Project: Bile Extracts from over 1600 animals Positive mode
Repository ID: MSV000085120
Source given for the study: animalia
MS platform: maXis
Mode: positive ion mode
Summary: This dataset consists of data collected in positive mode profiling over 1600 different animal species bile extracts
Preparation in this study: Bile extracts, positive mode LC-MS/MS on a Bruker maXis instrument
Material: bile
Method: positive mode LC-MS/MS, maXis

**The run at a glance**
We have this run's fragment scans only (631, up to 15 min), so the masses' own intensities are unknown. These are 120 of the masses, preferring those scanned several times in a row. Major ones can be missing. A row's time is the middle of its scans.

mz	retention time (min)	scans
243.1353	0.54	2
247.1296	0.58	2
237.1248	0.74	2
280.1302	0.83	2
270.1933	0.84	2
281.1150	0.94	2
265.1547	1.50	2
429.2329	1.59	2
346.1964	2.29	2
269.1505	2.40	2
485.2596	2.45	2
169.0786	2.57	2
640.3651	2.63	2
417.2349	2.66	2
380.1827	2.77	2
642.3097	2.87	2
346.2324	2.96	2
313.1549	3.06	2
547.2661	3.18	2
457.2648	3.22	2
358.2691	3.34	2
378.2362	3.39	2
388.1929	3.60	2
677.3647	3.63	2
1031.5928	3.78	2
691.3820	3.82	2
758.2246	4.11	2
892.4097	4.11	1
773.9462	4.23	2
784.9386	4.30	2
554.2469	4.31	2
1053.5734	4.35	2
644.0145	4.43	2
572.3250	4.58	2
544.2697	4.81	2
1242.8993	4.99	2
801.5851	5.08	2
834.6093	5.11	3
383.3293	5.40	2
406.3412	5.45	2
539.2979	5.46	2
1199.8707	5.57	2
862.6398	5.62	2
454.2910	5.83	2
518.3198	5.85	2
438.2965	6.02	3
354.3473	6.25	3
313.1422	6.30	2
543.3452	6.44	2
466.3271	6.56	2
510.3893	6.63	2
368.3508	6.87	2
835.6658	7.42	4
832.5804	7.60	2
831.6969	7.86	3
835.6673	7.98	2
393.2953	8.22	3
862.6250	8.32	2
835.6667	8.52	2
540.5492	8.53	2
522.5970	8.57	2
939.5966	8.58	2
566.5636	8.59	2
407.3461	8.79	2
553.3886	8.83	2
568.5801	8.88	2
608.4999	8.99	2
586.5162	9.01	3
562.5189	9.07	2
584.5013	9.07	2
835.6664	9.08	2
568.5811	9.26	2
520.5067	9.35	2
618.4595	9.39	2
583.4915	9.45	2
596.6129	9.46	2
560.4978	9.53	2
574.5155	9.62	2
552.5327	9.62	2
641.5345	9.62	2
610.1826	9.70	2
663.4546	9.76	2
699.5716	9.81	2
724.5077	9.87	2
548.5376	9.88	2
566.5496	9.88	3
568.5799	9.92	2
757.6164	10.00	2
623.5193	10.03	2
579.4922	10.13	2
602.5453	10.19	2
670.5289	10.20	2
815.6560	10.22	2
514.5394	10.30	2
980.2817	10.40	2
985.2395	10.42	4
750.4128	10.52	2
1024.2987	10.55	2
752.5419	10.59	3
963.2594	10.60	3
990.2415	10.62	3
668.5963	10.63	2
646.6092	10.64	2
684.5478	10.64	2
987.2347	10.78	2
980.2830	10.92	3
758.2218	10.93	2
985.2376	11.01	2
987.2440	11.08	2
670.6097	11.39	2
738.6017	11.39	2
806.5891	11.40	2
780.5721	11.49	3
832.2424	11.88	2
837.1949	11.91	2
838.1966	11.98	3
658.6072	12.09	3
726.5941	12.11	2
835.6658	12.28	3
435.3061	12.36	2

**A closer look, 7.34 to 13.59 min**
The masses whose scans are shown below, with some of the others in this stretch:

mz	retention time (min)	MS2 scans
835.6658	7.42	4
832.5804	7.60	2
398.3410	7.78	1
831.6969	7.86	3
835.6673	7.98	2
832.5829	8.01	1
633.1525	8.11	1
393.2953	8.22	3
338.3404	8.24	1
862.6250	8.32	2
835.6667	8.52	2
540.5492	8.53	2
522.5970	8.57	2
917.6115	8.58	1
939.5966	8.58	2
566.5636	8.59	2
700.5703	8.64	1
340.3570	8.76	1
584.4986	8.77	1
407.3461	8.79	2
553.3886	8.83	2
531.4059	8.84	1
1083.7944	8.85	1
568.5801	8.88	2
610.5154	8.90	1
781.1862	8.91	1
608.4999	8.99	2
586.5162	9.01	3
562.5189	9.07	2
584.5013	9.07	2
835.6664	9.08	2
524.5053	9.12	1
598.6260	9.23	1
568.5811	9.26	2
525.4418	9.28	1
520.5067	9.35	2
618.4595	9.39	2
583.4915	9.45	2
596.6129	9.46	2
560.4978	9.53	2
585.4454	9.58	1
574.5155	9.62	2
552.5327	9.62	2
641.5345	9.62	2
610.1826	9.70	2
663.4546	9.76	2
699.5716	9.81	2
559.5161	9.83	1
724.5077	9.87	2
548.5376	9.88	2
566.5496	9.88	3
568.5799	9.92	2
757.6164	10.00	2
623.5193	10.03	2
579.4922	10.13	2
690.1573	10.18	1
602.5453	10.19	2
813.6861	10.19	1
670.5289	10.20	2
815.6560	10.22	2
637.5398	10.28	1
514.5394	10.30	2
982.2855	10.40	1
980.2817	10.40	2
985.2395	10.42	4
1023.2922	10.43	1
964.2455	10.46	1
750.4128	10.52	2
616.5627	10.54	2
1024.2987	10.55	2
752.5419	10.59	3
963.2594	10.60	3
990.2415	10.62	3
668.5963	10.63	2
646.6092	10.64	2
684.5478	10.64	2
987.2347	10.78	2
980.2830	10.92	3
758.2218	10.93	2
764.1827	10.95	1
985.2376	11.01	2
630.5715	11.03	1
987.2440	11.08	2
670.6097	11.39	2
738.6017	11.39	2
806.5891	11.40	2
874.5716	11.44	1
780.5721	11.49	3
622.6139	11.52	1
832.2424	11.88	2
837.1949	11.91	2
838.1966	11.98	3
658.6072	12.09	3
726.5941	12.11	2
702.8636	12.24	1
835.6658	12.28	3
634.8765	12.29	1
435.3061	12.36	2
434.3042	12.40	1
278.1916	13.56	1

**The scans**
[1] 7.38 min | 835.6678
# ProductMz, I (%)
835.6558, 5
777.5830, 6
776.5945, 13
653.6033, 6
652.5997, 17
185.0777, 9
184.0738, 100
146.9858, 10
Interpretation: The ion is C47H93N2NaO6P+. Confidence 0.95. Class: Sphingolipids.
Peak assignments:
146.9858: C4H4O4P+
776.5945: C44H84NNaO6P+ (C3H9N lost)
777.5830: C43H83N2NaO6P+ (C4H10 lost)

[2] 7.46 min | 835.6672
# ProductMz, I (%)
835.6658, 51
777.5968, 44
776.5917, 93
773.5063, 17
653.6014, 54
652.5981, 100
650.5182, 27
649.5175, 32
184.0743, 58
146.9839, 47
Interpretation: [M+Na]+ of SM 42:2;O2, C47H93N2O6P. Confidence 0.95.
Peak assignments:
146.9839: C4H4O4P+
776.5917: C44H84NNaO6P+ (C3H9N lost)
835.6658: C47H93N2NaO6P+ (precursor)

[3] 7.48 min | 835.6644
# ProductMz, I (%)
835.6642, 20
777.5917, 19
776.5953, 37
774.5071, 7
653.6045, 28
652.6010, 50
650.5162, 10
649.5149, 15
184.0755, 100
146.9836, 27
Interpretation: The ion is C47H93N2NaO6P+. Confidence 0.95. Class: Sphingolipids.
Peak assignments:
146.9836: C4H4O4P+
184.0755: C12H10NO+
776.5953: C44H84NNaO6P+ (C3H9N lost)
777.5917: C43H83N2NaO6P+ (C4H10 lost)

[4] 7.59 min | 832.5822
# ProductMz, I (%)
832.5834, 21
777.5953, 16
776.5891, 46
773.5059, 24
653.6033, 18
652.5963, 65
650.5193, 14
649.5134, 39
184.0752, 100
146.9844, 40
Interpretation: A weak lead: PC 40:7, C48H82NO8P, [M+H]+. A better scan would help confirm this. Confidence 0.63.
Peak assignments:
146.9844: C4H4O4P+
832.5834: C48H83NO8P+ (precursor)

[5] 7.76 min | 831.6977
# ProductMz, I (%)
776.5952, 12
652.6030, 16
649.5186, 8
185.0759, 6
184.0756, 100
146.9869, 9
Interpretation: Likely formula C47H95N2O7P ([M+H]+, ion C47H96N2O7P+). Confidence 0.72.
Peak assignments:
184.0756: C12H10NO+
649.5186: C36H74O7P+
652.6030: C44H78NO2+

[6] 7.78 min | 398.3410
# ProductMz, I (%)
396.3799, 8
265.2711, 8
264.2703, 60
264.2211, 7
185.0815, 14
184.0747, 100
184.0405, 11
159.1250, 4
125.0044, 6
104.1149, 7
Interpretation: Tentative formulas, best first: C27H44NO+ 0.25.

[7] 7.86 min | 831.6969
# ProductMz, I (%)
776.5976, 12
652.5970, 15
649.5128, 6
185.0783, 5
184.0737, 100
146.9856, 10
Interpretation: Likely formula C47H95N2O7P ([M+H]+, ion C47H96N2O7P+). Confidence 0.72.
Peak assignments:
146.9856: C4H4O4P+
184.0737: C5H15NO4P+
649.5128: C36H74O7P+

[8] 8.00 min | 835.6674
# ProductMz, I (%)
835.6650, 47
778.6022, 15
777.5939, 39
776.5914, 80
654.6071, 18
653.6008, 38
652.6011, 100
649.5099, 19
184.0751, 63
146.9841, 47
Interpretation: [M+Na]+ of SM 42:2;O2, C47H93N2O6P. Confidence 0.96.
Peak assignments:
146.9841: C4H4O4P+
776.5914: C44H84NNaO6P+ (C3H9N lost)
835.6650: C47H93N2NaO6P+ (precursor)

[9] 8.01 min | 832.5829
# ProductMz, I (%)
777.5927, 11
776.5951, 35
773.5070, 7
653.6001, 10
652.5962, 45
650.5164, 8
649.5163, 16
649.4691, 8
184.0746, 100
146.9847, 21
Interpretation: A weak lead: PC 40:7, C48H82NO8P, [M+H]+. A better scan would help confirm this. Confidence 0.66.
Peak assignments:
146.9847: C4H4O4P+
773.5070: C45H74O8P+ (C3H9N lost)
776.5951: C46H83NO6P+ (C2O2 lost)

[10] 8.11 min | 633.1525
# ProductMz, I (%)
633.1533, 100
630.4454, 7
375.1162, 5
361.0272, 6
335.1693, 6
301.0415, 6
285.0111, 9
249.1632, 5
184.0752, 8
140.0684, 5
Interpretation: Reads as siloxane background ion. A better scan would help confirm this. Confidence 0.93.

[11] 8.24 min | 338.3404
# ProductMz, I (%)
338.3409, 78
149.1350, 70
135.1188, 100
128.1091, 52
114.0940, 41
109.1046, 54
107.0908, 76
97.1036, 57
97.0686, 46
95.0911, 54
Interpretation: The ion is C22H44NO+. A better scan would help confirm this. Some main peaks are unassigned, so the spectrum may be mixed.

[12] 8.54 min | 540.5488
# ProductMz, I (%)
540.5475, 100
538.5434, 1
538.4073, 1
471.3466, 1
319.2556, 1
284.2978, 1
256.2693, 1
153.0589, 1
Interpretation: Reads as inorganic or metal-containing ion. A better scan would help confirm this. Confidence 0.72.

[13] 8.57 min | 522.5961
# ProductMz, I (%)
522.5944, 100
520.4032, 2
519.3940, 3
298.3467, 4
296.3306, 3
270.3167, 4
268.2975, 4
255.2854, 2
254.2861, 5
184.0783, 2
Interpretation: Ion formula probably C36H76N+.

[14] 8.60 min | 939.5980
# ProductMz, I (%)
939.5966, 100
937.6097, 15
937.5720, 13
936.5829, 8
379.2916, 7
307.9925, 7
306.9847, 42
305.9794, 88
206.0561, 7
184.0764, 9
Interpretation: A weak lead: PI 40:3, C49H89O13P, [M+Na]+. A better scan would help confirm this. Confidence 0.68.

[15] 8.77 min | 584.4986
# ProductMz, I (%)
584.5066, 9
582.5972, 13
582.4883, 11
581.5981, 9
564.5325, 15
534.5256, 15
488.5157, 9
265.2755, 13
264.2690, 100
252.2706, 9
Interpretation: Ion formula probably C38H66NO3+. Confidence 0.56.
Peak assignments:
252.2706: C17H34N+
264.2690: C18H34N+
584.5066: C38H66NO3+ (precursor)

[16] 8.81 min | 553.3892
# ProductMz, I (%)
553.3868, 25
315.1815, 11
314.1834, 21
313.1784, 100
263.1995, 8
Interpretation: The ion is C30H58NaO5S+. Another ion of the same compound would help confirm this.

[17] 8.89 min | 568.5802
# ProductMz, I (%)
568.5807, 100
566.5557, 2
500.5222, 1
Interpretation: Reads as inorganic or metal-containing ion. A better scan would help confirm this. Confidence 0.71.

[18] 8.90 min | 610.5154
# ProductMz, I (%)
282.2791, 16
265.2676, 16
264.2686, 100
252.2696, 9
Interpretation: Probably Cer 40:7;O2, C40H67NO3, as [M+H]+. Confidence 0.81.
Peak assignments:
252.2696: C17H34N+
264.2686: C18H34N+
282.2791: C18H36NO+

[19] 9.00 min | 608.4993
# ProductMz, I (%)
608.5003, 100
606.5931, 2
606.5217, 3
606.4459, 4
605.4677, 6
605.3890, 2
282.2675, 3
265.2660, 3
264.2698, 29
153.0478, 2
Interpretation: A weak lead: Cer 40:7;O3, C40H67NO4, [M+H-H2O]+. A better scan would help confirm this. Confidence 0.68.
Peak assignments:
264.2698: C18H34N+
608.5003: C40H66NO3+ (precursor)

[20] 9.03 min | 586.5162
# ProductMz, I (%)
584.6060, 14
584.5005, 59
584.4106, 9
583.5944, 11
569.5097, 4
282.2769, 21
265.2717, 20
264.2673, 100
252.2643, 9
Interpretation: The ion is C38H68NO3+. A better scan would help confirm this.

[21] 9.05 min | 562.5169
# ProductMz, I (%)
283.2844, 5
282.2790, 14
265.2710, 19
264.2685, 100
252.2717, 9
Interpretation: Fragments are those of a ceramide. Mass fits Cer 18:1;O2/18:2, C36H67NO3, as [M+H]+.
Peak assignments:
264.2685: C18H34N+
282.2790: C18H36NO+

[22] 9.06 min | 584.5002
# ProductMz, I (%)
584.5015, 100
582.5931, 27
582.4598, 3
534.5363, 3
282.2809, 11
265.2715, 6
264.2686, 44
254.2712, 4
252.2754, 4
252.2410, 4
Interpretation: Appears at about the same time as scan 21, and the two masses fit one molecule, C36H67NO3, as [M+H]+ there and [M+Na]+ here. A weak lead: Cer 36:3;O2, C36H67NO3, [M+Na]+. Another ion of the same compound would help confirm this. Confidence 0.53.
Peak assignments:
282.2809: C18H36NO+
584.5015: C36H67NNaO3+ (precursor)

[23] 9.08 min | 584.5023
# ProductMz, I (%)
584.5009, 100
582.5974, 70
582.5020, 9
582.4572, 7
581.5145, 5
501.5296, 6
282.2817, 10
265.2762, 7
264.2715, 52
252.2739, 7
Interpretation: Elutes with scan 21, and the two masses fit one molecule, C36H67NO3, as [M+H]+ there and [M+Na]+ here. That would make the ion C36H67NNaO3+.

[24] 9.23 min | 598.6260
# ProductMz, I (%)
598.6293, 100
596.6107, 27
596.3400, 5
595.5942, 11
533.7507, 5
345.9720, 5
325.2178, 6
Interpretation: Ion formula probably C42H80N+.

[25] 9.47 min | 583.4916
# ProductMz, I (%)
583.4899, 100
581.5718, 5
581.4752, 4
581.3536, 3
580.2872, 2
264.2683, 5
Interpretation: Ion formula probably C35H67O6+.

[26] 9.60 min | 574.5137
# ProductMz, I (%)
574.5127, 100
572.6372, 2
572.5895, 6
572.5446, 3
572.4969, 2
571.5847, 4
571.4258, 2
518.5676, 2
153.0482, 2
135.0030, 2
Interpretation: The ion is C35H69NNaO3+. Another ion of the same compound would help confirm this.

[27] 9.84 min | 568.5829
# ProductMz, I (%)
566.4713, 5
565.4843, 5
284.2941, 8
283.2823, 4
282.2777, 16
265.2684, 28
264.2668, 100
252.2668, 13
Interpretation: Tentative formulas, best first: C40H74N+ 0.22.

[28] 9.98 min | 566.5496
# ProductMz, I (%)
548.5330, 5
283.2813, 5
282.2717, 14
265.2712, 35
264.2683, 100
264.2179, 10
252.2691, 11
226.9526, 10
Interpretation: A weak lead: Cer 36:1;O2, C36H71NO3, [M+H]+. A better scan would help confirm this. Confidence 0.61.
Peak assignments:
252.2691: C17H34N+
264.2683: C18H34N+

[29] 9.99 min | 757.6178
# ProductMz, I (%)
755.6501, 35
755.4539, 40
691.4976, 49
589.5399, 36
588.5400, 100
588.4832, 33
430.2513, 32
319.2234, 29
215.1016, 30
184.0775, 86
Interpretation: Probably SM 38:2;O2, C43H85N2O6P, as [M+H]+.

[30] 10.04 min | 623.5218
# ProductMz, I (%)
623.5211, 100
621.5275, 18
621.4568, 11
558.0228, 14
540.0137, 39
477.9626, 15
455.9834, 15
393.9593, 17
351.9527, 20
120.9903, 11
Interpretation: Ion formula probably C38H71O6+. A better scan would help confirm this.

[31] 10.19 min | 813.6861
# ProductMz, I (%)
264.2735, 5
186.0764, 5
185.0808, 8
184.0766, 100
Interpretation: Likely formula C47H93N2O6P ([M+H]+, ion C47H94N2O6P+). Confidence 0.89. Class: Sphingolipids.
Peak assignments:
184.0766: C12H10NO+

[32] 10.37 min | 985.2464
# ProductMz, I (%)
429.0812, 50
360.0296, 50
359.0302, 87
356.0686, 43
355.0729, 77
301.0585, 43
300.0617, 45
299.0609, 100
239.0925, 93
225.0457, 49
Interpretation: Reads as siloxane background ion. Confidence 0.95.

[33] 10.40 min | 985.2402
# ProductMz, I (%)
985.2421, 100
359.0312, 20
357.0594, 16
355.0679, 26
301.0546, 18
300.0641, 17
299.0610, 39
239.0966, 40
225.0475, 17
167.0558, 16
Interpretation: Reads as siloxane background ion. Confidence 0.95.

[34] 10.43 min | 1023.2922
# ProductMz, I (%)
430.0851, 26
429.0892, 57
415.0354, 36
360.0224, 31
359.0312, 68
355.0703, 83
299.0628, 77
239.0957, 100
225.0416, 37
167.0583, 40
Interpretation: Reads as siloxane background ion. Confidence 0.95.

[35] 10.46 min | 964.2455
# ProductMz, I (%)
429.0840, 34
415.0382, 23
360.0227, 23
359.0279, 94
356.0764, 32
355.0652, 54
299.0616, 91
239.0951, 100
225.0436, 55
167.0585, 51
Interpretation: Reads as siloxane background ion. Confidence 0.95.

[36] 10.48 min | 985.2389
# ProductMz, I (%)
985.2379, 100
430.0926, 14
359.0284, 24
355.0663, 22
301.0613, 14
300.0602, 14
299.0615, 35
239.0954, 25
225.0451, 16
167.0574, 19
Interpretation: Reads as siloxane background ion. Confidence 0.95.

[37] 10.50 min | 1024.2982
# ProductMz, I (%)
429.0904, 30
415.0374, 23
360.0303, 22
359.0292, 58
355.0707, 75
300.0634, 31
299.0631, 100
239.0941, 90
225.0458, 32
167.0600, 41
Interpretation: Reads as siloxane background ion. Confidence 0.95.

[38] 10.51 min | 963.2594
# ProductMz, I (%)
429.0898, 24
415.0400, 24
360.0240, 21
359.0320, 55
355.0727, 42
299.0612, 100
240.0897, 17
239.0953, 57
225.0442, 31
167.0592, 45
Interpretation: Reads as siloxane background ion. Confidence 0.95.

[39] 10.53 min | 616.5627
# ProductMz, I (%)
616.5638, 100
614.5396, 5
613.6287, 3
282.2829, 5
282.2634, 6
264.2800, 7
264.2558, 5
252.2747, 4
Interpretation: Ion formula probably C40H74NO3+. A better scan would help confirm this.

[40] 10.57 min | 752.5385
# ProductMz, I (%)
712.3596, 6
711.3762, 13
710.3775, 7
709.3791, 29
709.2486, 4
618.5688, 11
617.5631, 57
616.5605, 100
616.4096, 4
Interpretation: Tentative formulas, best first: C39H79NO10P+ 0.10.

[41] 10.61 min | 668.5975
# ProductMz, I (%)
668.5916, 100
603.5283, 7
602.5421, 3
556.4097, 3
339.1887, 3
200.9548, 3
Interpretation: The ion is C42H79NNaO3+. Another ion of the same compound would help confirm this.

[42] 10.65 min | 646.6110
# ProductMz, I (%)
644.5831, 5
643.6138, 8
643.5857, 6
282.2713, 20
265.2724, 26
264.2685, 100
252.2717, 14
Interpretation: Probably Cer 42:3;O2, C42H79NO3, as [M+H]+. Confidence 0.86.
Peak assignments:
264.2685: C18H34N+

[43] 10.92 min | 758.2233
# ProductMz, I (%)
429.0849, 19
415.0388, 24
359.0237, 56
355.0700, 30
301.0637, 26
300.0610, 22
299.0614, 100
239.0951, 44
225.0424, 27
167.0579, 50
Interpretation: Reads as siloxane background ion. Confidence 0.95.

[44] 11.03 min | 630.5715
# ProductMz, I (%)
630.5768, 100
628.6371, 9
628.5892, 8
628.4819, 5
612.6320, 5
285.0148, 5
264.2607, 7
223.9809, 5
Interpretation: Ion formula probably C39H77NNaO3+. Another ion of the same compound would help confirm this.

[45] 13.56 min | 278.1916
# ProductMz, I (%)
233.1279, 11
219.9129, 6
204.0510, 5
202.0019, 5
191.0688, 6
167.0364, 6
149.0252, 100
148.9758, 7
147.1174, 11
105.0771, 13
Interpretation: Low-mass fragments fit 147.1174 C11H15+. Tentative formulas, best first: C20H24N+ 0.33.

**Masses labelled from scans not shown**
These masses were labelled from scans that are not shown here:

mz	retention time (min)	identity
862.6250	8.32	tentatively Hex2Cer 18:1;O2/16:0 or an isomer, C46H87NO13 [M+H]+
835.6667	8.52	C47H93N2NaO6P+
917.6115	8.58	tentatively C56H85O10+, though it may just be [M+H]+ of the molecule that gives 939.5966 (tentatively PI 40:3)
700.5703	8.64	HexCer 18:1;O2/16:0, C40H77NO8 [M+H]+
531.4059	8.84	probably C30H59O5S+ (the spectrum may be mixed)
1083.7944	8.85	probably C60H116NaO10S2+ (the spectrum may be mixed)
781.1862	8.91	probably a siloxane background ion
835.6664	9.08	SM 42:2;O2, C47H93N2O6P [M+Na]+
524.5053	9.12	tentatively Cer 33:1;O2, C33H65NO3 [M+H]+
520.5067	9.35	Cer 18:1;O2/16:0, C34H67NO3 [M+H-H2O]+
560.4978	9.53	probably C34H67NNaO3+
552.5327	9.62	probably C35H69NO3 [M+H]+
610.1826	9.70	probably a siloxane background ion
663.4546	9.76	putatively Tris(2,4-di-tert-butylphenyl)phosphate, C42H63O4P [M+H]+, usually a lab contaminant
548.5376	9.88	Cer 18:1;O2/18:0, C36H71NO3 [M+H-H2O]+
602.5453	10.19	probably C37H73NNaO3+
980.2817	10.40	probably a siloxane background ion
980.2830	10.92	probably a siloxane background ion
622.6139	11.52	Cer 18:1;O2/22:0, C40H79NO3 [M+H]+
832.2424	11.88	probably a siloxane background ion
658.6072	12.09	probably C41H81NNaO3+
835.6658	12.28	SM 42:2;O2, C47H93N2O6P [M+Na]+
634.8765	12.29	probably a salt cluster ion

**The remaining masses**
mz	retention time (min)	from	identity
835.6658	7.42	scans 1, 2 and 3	SM 42:2;O2, C47H93N2O6P [M+Na]+
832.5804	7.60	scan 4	tentatively PC 40:7, C48H82NO8P [M+H]+
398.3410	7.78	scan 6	not assigned
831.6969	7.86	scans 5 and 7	probably C47H95N2O7P [M+H]+
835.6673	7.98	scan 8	SM 42:2;O2, C47H93N2O6P [M+Na]+
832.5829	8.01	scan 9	tentatively PC 40:7, C48H82NO8P [M+H]+
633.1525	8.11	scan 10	probably a siloxane background ion
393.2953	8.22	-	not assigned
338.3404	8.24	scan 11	probably C22H44NO+ (the spectrum may be mixed)
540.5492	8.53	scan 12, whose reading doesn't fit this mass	not assigned
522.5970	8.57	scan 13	tentatively C36H76N+
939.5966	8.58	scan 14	tentatively PI 40:3, C49H89O13P [M+Na]+
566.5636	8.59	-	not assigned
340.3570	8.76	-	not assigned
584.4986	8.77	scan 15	tentatively C38H66NO3+
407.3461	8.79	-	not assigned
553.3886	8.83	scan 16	probably C30H58NaO5S+
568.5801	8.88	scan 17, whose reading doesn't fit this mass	not assigned
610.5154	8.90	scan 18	likely Cer 40:7;O2, C40H67NO3 [M+H]+
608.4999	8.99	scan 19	tentatively Cer 40:7;O3, C40H67NO4 [M+H-H2O]+
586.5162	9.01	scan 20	probably C38H68NO3+
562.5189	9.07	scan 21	Cer 18:1;O2/18:2, C36H67NO3 [M+H]+
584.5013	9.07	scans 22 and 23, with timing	probably [M+Na]+ of the molecule that gives 562.5189 (Cer 18:1;O2/18:2)
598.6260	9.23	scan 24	tentatively C42H80N+
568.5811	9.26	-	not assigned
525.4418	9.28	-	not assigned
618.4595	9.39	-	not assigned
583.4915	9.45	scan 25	tentatively C35H67O6+
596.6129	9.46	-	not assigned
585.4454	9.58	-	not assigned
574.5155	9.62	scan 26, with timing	probably [M+Na]+ of the molecule that gives 552.5327 (C35H69NO3)
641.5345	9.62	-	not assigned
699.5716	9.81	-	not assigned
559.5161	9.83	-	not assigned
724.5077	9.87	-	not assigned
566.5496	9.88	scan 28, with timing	probably [M+H]+ of the molecule that gives 548.5376 (Cer 18:1;O2/18:0)
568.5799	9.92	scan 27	not assigned
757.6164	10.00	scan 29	likely SM 38:2;O2, C43H85N2O6P [M+H]+
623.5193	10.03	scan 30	tentatively C38H71O6+
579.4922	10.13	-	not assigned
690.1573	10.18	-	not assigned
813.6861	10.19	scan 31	probably C47H93N2O6P [M+H]+
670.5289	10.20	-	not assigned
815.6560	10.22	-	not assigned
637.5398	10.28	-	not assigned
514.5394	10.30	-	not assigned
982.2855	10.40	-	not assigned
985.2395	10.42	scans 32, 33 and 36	probably a siloxane background ion
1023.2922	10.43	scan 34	probably a siloxane background ion
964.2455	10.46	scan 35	probably a siloxane background ion
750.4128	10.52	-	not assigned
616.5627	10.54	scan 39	tentatively C40H74NO3+
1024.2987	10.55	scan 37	probably a siloxane background ion
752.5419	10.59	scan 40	not assigned
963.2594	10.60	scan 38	probably a siloxane background ion
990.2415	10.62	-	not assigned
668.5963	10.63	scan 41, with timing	probably [M+Na]+ of the molecule that gives 646.6092 (likely Cer 42:3;O2)
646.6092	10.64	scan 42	likely Cer 42:3;O2, C42H79NO3 [M+H]+
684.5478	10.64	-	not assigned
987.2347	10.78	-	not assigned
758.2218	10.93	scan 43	probably a siloxane background ion
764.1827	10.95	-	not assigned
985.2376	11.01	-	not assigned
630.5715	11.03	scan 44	tentatively C39H77NNaO3+
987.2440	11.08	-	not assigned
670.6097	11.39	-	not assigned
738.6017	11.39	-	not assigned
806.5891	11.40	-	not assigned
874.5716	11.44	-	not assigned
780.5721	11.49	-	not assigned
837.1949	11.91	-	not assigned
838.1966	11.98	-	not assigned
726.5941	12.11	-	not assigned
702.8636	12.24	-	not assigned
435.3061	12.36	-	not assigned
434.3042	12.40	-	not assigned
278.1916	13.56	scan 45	not assigned

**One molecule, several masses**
- At 9.07 min, 2 masses probably come from one molecule, Cer 18:1;O2/18:2 (C36H67NO3): 562.5189 [M+H]+ and 584.5013 [M+Na]+.
- At 9.62 min, 2 masses probably come from one molecule, C35H69NO3: 552.5327 [M+H]+ and 574.5155 [M+Na]+.
- At 9.88 min, 2 masses probably come from one molecule, Cer 18:1;O2/18:0 (C36H71NO3): 548.5376 [M+H-H2O]+ and 566.5496 [M+H]+.
- At 10.64 min, 2 masses probably come from one molecule, likely Cer 42:3;O2 (C42H79NO3): 646.6092 [M+H]+ and 668.5963 [M+Na]+.